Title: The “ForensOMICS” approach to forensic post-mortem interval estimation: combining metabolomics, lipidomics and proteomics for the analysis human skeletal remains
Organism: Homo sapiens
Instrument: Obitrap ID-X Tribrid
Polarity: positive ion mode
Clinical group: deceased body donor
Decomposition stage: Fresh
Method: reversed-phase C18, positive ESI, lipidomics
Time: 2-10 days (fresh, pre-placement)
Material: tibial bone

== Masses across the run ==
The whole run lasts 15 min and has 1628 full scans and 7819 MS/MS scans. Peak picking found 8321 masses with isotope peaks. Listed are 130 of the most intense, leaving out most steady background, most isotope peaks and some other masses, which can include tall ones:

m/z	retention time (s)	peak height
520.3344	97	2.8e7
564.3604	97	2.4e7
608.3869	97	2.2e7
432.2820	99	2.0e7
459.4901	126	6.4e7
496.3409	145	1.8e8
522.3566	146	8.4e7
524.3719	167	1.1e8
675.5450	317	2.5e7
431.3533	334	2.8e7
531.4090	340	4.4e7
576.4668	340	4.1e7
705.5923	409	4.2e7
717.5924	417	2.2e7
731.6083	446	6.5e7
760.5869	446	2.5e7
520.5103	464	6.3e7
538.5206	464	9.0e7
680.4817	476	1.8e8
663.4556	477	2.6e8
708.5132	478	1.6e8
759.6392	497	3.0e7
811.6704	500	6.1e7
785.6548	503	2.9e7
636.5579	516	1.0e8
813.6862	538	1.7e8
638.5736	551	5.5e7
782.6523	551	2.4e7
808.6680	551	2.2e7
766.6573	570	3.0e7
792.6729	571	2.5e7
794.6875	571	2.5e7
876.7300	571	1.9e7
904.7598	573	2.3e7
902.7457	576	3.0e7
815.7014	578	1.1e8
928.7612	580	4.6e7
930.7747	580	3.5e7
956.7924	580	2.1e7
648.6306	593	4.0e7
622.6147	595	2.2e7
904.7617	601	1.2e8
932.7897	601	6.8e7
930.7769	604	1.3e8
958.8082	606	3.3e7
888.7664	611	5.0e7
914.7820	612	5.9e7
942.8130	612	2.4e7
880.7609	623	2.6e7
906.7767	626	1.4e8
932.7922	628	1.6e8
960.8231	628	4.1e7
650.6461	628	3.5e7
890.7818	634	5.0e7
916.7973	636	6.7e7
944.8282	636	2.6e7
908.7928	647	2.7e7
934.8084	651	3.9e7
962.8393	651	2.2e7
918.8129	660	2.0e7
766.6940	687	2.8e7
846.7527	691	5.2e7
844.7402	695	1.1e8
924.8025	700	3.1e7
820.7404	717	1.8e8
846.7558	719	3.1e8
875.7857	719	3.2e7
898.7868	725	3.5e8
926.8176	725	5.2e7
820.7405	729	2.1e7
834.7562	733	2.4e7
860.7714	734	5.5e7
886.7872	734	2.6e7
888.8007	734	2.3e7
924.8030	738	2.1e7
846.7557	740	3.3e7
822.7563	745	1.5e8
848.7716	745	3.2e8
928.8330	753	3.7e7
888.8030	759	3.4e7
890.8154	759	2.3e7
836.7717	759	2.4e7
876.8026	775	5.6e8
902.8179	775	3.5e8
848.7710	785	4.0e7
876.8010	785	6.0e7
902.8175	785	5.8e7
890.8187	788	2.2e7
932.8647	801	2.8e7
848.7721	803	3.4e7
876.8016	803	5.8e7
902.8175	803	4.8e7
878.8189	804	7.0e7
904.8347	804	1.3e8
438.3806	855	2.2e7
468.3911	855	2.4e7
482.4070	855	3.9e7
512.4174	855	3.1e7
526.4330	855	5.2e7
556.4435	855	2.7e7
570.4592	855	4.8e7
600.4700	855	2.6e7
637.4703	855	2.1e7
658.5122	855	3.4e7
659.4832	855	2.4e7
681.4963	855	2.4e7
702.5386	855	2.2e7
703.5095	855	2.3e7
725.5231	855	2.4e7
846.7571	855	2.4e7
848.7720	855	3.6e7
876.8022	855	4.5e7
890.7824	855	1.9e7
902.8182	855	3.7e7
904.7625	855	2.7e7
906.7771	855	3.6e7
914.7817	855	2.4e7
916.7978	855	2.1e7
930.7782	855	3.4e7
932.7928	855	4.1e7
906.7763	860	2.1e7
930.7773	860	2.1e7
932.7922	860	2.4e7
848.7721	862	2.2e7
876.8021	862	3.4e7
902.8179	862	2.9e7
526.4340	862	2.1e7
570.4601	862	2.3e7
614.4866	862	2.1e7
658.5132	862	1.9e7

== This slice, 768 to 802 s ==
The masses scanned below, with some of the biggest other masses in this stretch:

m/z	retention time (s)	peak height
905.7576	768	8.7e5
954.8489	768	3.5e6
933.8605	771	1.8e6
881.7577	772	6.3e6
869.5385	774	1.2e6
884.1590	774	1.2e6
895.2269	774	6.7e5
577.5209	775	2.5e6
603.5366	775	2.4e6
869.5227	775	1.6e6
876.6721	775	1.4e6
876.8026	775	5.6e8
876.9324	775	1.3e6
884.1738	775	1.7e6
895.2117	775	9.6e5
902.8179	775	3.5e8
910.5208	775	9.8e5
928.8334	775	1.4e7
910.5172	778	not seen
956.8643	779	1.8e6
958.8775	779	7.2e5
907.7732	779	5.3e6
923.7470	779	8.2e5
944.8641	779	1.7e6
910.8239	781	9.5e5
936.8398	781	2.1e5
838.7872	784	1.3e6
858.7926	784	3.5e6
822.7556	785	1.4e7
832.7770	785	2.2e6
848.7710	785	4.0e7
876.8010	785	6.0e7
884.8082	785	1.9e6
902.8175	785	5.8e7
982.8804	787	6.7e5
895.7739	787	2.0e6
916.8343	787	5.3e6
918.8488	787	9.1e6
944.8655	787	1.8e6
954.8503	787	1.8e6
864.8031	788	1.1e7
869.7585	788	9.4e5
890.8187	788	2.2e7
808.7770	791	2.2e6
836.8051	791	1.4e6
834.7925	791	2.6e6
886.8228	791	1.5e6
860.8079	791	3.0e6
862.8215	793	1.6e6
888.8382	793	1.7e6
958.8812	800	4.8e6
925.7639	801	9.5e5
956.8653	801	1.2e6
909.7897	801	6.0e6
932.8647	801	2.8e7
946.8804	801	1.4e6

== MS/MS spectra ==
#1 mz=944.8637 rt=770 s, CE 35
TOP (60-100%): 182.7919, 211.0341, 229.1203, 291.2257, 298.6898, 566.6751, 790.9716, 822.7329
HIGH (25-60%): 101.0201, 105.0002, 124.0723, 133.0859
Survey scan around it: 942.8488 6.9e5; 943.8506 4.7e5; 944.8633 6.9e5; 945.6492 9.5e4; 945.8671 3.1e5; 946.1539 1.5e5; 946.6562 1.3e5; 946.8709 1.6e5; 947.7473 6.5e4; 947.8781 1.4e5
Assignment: Ion formula probably C60H114NO6+. A better scan would help confirm this. Some main peaks are unassigned, so the spectrum may be mixed.

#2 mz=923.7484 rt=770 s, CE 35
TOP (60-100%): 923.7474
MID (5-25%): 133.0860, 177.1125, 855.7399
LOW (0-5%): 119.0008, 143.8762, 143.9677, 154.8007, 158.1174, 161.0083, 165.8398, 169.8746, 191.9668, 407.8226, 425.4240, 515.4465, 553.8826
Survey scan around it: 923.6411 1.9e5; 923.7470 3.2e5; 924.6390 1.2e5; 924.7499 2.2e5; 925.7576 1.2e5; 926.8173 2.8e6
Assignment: Ion formula C57H104KO6+; adduct and structure open. Another ion of the same compound would help confirm this.

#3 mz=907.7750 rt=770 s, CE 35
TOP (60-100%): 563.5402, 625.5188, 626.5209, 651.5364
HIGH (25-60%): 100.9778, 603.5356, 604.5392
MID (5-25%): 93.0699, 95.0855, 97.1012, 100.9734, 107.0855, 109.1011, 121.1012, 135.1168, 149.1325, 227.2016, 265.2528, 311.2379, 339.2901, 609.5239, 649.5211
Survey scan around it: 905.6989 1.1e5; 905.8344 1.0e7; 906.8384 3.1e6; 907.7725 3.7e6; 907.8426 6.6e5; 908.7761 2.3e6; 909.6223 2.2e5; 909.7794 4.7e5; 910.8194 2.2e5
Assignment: Ion formula probably C57H104NaO6+. Likely class: Glycerolipids.
Peaks:
  93.0699: C7H9+
  95.0855: C7H11+
  97.1012: C7H13+
  107.0855: C8H11+
  109.1011: C8H13+
  121.1012: C9H13+
  135.1168: C10H15+
  149.1325: C11H17+
  227.2016: C14H27O2+
  265.2528: C18H33O+
  311.2379: C22H31O+
  339.2901: C21H39O3+
  563.5402: C37H71O3+
  603.5356: C39H71O4+

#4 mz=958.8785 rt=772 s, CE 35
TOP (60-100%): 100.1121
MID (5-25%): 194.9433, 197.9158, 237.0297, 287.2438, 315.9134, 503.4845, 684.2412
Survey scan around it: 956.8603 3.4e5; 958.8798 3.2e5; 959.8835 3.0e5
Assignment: Ion formula probably C61H116NO6+. A better scan would help confirm this.
Peaks:
  503.4845: C34H63O2+

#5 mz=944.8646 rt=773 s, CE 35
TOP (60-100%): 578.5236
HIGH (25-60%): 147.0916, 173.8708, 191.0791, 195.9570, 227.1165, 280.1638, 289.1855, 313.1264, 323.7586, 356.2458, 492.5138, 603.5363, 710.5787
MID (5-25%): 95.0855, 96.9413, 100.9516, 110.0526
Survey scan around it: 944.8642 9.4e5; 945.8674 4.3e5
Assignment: Ion formula probably C60H114NO6+.

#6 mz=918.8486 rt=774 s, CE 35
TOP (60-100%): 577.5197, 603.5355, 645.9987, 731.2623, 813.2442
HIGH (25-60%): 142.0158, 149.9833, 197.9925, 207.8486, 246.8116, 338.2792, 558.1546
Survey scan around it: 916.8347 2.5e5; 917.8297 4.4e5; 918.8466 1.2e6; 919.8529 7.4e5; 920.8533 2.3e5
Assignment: Ion formula probably C58H112NO6+.

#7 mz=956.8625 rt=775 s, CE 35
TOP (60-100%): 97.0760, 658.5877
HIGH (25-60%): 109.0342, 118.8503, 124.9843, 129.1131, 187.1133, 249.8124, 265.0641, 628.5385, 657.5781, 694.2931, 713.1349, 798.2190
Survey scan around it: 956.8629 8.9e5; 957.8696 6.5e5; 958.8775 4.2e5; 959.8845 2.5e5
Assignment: Ion formula C61H114NO6+; adduct and structure open. A better scan would help confirm this. Some main peaks are unassigned, so the spectrum may be mixed.

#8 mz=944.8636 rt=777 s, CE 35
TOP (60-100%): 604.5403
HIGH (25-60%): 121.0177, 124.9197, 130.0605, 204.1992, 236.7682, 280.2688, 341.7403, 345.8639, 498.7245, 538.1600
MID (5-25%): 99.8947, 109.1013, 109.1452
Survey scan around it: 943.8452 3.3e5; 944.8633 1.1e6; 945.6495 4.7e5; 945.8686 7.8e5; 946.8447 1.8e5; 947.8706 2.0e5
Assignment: Ion formula C60H114NO6+; adduct and structure open. A better scan would help confirm this. Some main peaks are unassigned, so the spectrum may be mixed.

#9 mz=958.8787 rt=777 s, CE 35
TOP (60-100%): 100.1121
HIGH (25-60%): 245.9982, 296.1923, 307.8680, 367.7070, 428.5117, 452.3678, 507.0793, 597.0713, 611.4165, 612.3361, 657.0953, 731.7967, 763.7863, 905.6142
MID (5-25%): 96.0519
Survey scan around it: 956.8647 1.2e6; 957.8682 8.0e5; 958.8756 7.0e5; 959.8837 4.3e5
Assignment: Ion formula probably C61H116NO6+. A better scan would help confirm this. Some main peaks are unassigned, so the spectrum may be mixed.

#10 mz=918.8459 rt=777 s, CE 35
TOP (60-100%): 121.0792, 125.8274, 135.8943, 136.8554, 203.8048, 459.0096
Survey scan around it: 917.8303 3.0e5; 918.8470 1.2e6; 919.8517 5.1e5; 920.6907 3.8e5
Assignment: Ion formula probably C58H112NO6+. A better scan would help confirm this. Some main peaks are unassigned, so the spectrum may be mixed.

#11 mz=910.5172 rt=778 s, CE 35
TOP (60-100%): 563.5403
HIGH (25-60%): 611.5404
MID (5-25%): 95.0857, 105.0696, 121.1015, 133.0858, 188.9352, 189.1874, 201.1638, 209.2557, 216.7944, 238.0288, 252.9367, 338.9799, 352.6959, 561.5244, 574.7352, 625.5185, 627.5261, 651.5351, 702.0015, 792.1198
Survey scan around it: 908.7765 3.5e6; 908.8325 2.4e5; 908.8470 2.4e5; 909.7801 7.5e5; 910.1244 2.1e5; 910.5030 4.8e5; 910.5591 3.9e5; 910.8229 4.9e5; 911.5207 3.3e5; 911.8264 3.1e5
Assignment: Ion formula probably C47H76NO16+.
Peaks:
  95.0857: C7H11+
  105.0696: C8H9+
  121.1015: C9H13+
  201.1638: C15H21+
  561.5244: C37H69O3+
  563.5403: C37H71O3+
  611.5404: C41H71O3+
  625.5185: C41H69O4+
  651.5351: C43H71O4+

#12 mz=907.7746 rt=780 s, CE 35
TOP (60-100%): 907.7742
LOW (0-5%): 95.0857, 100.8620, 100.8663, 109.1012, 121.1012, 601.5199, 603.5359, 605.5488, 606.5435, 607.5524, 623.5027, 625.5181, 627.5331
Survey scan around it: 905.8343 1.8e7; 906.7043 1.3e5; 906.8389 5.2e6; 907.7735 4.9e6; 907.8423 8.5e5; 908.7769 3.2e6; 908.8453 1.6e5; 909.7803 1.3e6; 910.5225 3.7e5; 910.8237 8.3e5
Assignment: Ion formula probably C57H104NaO6+.
Peaks:
  95.0857: C7H11+
  109.1012: C8H13+
  121.1012: C9H13+
  601.5199: C39H69O4+
  603.5359: C39H71O4+
  623.5027: C39H68NaO4+
  907.7742: precursor

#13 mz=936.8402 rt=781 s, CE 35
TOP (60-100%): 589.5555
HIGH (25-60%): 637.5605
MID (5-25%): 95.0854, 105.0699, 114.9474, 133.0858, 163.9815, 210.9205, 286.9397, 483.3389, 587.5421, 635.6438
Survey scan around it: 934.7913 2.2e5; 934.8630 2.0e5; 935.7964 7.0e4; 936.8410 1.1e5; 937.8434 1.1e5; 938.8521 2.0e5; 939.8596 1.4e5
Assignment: Ion formula C61H110NO5+; adduct and structure open. Likely class: Glycerolipids. A better scan would help confirm this.
Peaks:
  95.0854: C7H11+
  105.0699: C8H9+
  589.5555: C39H73O3+

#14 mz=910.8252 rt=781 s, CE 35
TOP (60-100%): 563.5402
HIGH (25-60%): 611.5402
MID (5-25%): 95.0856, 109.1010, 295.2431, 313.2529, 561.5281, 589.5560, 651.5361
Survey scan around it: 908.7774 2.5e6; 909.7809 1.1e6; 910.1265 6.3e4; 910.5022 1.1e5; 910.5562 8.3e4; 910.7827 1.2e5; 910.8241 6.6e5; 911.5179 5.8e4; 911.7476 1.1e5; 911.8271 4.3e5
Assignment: Ion C59H108NO5+, likely [M+NH4]+ of C59H104O5; structure open. Likely class: Glycerolipids.
Peaks:
  95.0856: C7H11+
  109.1010: C8H13+
  295.2431: C22H31+
  313.2529: C22H33O+
  563.5402: C37H71O3+
  589.5560: C39H73O3+
  611.5402: C41H71O3+

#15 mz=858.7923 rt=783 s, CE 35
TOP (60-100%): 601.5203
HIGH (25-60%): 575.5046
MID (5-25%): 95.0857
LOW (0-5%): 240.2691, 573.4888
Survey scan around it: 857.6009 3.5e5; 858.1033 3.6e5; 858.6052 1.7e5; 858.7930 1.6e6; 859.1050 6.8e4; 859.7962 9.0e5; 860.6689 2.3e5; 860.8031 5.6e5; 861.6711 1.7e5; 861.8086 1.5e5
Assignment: Ion C55H104NO5+, likely [M+NH4]+ of C55H100O5; structure open. Likely class: Glycerolipids.
Peaks:
  95.0857: C7H11+
  240.2691: C16H34N+
  573.4888: C37H65O4+
  575.5046: C37H67O4+
  601.5203: C39H69O4+

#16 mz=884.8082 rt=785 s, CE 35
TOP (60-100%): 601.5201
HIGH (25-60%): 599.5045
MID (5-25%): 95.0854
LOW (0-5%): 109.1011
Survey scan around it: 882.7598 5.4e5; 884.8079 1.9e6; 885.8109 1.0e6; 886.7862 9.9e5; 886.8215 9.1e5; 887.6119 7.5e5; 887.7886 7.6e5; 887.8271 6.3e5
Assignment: Ion C57H106NO5+, likely [M+NH4]+ of C57H102O5; structure open. Likely class: Glycerolipids.
Peaks:
  95.0854: C7H11+
  109.1011: C8H13+
  599.5045: C39H67O4+
  601.5201: C39H69O4+

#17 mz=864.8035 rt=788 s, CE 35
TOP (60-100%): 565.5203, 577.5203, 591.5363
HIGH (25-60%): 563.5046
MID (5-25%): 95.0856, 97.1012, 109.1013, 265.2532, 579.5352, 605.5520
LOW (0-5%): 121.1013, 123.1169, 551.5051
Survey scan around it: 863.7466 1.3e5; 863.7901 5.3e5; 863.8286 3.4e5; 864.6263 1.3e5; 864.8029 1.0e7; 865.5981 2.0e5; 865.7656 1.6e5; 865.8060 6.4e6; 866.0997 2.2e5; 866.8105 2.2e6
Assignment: Lipid: TG 51:1 (C54H102O6, [M+NH4]+).
Peaks:
  95.0856: C7H11+
  97.1012: C7H13+
  109.1013: C8H13+
  121.1013: C9H13+
  123.1169: C9H15+
  265.2532: C18H33O+
  551.5051: C35H67O4+
  563.5046: C36H67O4+
  565.5203: C36H69O4+
  577.5203: C37H69O4+
  579.5352: C37H71O4+
  591.5363: C38H71O4+
  605.5520: C39H73O4+

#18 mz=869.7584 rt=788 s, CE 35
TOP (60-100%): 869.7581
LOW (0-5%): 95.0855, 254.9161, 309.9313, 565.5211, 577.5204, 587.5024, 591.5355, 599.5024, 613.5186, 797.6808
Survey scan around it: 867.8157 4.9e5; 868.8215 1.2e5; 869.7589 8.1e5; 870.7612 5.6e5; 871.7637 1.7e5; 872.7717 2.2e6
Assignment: Elutes with scan 17, and the two masses fit one molecule, C54H102O6, as [M+NH4]+ there and [M+Na]+ here. The ion is then C54H102NaO6+.
Peaks:
  95.0855: C7H11+
  565.5211: C36H69O4+
  577.5204: C37H69O4+
  591.5355: C38H71O4+
  599.5024: C37H68NaO4+
  613.5186: C38H70NaO4+
  869.7581: precursor

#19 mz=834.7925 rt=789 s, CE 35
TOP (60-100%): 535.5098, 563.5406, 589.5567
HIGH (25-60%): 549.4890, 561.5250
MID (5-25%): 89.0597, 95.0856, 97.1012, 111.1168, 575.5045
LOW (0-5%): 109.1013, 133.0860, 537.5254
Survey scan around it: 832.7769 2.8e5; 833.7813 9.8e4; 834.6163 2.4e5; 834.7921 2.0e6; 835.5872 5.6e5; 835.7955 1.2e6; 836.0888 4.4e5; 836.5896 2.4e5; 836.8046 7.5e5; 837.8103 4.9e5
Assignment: Ion formula probably C53H104NO5+.
Peaks:
  95.0856: C7H11+
  97.1012: C7H13+
  109.1013: C8H13+
  111.1168: C8H15+
  535.5098: C35H67O3+
  537.5254: C35H69O3+
  549.4890: C35H65O4+
  561.5250: C37H69O3+
  563.5406: C37H71O3+
  589.5567: C39H73O3+

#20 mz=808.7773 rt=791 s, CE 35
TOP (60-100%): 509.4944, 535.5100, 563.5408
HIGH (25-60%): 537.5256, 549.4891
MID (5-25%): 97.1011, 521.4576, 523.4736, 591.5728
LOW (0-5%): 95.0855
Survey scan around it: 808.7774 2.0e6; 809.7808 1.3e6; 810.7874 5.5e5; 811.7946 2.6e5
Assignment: Ion formula probably C51H102NO5+.
Peaks:
  95.0855: C7H11+
  97.1011: C7H13+
  509.4944: C33H65O3+
  523.4736: C33H63O4+
  535.5100: C35H67O3+
  537.5256: C35H69O3+
  563.5408: C37H71O3+
  591.5728: C39H75O3+

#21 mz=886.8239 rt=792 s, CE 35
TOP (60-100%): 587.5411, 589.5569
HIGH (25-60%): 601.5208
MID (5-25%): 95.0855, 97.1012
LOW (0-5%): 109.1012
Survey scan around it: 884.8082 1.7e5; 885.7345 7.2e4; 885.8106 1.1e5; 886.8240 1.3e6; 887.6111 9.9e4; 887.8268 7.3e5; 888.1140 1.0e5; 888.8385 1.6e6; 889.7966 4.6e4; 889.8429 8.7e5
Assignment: Ion formula probably C57H108NO5+.
Peaks:
  95.0855: C7H11+
  97.1012: C7H13+
  109.1012: C8H13+
  587.5411: C39H71O3+
  589.5569: C39H73O3+
  601.5208: C39H69O4+

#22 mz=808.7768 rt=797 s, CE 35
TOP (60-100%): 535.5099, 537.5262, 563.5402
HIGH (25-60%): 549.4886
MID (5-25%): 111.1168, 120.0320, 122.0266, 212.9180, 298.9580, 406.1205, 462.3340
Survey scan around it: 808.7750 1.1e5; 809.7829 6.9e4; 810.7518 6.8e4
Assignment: Ion C51H102NO5+, likely [M+NH4]+ of C51H98O5; structure open.
Peaks:
  111.1168: C8H15+
  535.5099: C35H67O3+
  537.5262: C35H69O3+
  563.5402: C37H71O3+

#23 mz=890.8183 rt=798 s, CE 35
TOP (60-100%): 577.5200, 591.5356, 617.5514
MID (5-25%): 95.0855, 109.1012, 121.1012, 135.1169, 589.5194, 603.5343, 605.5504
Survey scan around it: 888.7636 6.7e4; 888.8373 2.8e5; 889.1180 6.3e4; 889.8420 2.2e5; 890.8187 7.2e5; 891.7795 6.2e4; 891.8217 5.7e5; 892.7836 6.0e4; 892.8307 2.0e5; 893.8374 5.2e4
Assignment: [M+NH4]+ of TG 53:2, C56H104O6 (rule-based lipid annotation).
Peaks:
  95.0855: C7H11+
  109.1012: C8H13+
  121.1012: C9H13+
  135.1169: C10H15+
  577.5200: C37H69O4+
  589.5194: C38H69O4+
  591.5356: C38H71O4+
  603.5343: C39H71O4+
  605.5504: C39H73O4+
  617.5514: C40H73O4+

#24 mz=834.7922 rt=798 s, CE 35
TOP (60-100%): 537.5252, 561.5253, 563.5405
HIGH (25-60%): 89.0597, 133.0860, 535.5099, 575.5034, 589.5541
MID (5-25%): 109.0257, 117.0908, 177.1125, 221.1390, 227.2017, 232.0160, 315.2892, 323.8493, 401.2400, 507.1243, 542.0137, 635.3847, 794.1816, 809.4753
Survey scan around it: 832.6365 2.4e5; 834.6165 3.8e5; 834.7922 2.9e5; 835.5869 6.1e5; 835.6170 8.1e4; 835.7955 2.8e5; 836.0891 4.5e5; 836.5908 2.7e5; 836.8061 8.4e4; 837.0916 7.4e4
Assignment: Ion C53H104NO5+, likely [M+NH4]+ of C53H100O5; structure open. Likely class: Glycerolipids.
Peaks:
  117.0908: C6H13O2+
  315.2892: C19H39O3+
  535.5099: C35H67O3+
  537.5252: C35H69O3+
  561.5253: C37H69O3+
  563.5405: C37H71O3+
  589.5541: C39H73O3+

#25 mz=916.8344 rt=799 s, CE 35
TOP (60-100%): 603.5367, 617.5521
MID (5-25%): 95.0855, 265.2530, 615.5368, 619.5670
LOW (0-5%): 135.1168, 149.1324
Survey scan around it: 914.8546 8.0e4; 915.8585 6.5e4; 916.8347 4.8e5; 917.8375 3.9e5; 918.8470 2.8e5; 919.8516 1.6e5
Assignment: Lipid: TG 55:3 (C58H106O6, [M+NH4]+).
Peaks:
  95.0855: C7H11+
  135.1168: C10H15+
  149.1324: C11H17+
  265.2530: C18H33O+
  603.5367: C39H71O4+
  615.5368: C40H71O4+
  617.5521: C40H73O4+
  619.5670: C40H75O4+

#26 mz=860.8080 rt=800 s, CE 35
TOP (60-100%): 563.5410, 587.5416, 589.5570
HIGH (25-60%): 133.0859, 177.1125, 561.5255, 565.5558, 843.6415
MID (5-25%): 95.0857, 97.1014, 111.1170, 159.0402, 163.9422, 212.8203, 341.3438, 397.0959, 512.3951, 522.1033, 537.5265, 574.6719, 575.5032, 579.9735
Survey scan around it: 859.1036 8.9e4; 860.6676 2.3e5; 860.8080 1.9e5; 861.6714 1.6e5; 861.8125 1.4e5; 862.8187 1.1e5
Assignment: Ion formula probably C55H106NO5+.
Peaks:
  95.0857: C7H11+
  97.1014: C7H13+
  111.1170: C8H15+
  537.5265: C35H69O3+
  561.5255: C37H69O3+
  563.5410: C37H71O3+
  565.5558: C37H73O3+
  575.5032: C37H67O4+
  587.5416: C39H71O3+
  589.5570: C39H73O3+

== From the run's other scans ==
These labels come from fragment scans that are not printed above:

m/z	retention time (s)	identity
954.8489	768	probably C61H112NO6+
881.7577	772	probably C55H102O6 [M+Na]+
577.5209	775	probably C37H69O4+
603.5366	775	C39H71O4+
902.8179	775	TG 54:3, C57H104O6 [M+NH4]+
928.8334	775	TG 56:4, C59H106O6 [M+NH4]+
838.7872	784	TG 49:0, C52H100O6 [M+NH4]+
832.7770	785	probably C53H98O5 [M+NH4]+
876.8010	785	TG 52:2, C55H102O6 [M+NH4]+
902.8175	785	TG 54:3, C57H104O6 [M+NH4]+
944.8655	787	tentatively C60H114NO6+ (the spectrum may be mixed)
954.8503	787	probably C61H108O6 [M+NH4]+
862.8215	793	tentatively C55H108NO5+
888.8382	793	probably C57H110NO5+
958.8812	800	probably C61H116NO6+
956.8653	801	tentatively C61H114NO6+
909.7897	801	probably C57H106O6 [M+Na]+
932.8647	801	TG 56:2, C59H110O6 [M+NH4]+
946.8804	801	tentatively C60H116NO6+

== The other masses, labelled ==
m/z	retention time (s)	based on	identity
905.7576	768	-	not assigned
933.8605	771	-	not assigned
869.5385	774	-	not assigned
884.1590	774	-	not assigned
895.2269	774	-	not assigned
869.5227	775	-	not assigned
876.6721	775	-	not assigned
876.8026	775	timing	probably [M+NH4]+ of the molecule that gives 881.7577 (C55H102O6)
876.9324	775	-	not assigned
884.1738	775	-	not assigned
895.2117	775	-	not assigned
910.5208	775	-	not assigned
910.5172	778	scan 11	tentatively C47H76NO16+ (not in the survey scan, so doubtful)
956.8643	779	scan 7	probably C61H114NO6+ (the spectrum may be mixed)
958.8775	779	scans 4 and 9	tentatively C61H116NO6+
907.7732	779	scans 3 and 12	tentatively C57H104NaO6+
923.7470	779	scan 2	probably C57H104KO6+
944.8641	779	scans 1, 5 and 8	tentatively C60H114NO6+ (the spectrum may be mixed)
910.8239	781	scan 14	probably C59H104O5 [M+NH4]+
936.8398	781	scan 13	probably C61H110NO5+
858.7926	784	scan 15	probably C55H100O5 [M+NH4]+
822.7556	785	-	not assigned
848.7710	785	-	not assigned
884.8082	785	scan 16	probably C57H102O5 [M+NH4]+
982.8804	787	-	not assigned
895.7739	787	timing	probably [M+Na]+ of the molecule that gives 890.8187 (TG 53:2)
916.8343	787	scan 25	TG 55:3, C58H106O6 [M+NH4]+
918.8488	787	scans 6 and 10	tentatively C58H112NO6+
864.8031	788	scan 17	TG 51:1, C54H102O6 [M+NH4]+
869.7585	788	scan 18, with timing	probably [M+Na]+ of the molecule that gives 864.8031 (TG 51:1)
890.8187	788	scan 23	TG 53:2, C56H104O6 [M+NH4]+
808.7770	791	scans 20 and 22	probably C51H98O5 [M+NH4]+
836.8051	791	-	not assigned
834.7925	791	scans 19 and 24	probably C53H100O5 [M+NH4]+
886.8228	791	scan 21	tentatively C57H108NO5+
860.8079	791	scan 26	tentatively C55H106NO5+
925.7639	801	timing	probably [M+K]+ of the molecule that gives 909.7897 (C57H106O6)

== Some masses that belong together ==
- At 772 s, 2 masses probably come from one molecule, C55H102O6: 881.7577 [M+Na]+ and 876.8026 [M+NH4]+.
- At 788 s, 2 masses probably come from one molecule, TG 53:2 (C56H104O6): 890.8187 [M+NH4]+ and 895.7739 [M+Na]+.
- At 788 s, 2 masses probably come from one molecule, TG 51:1 (C54H102O6): 864.8031 [M+NH4]+ and 869.7585 [M+Na]+.
- At 801 s, 2 masses probably come from one molecule, C57H106O6: 909.7897 [M+Na]+ and 925.7639 [M+K]+.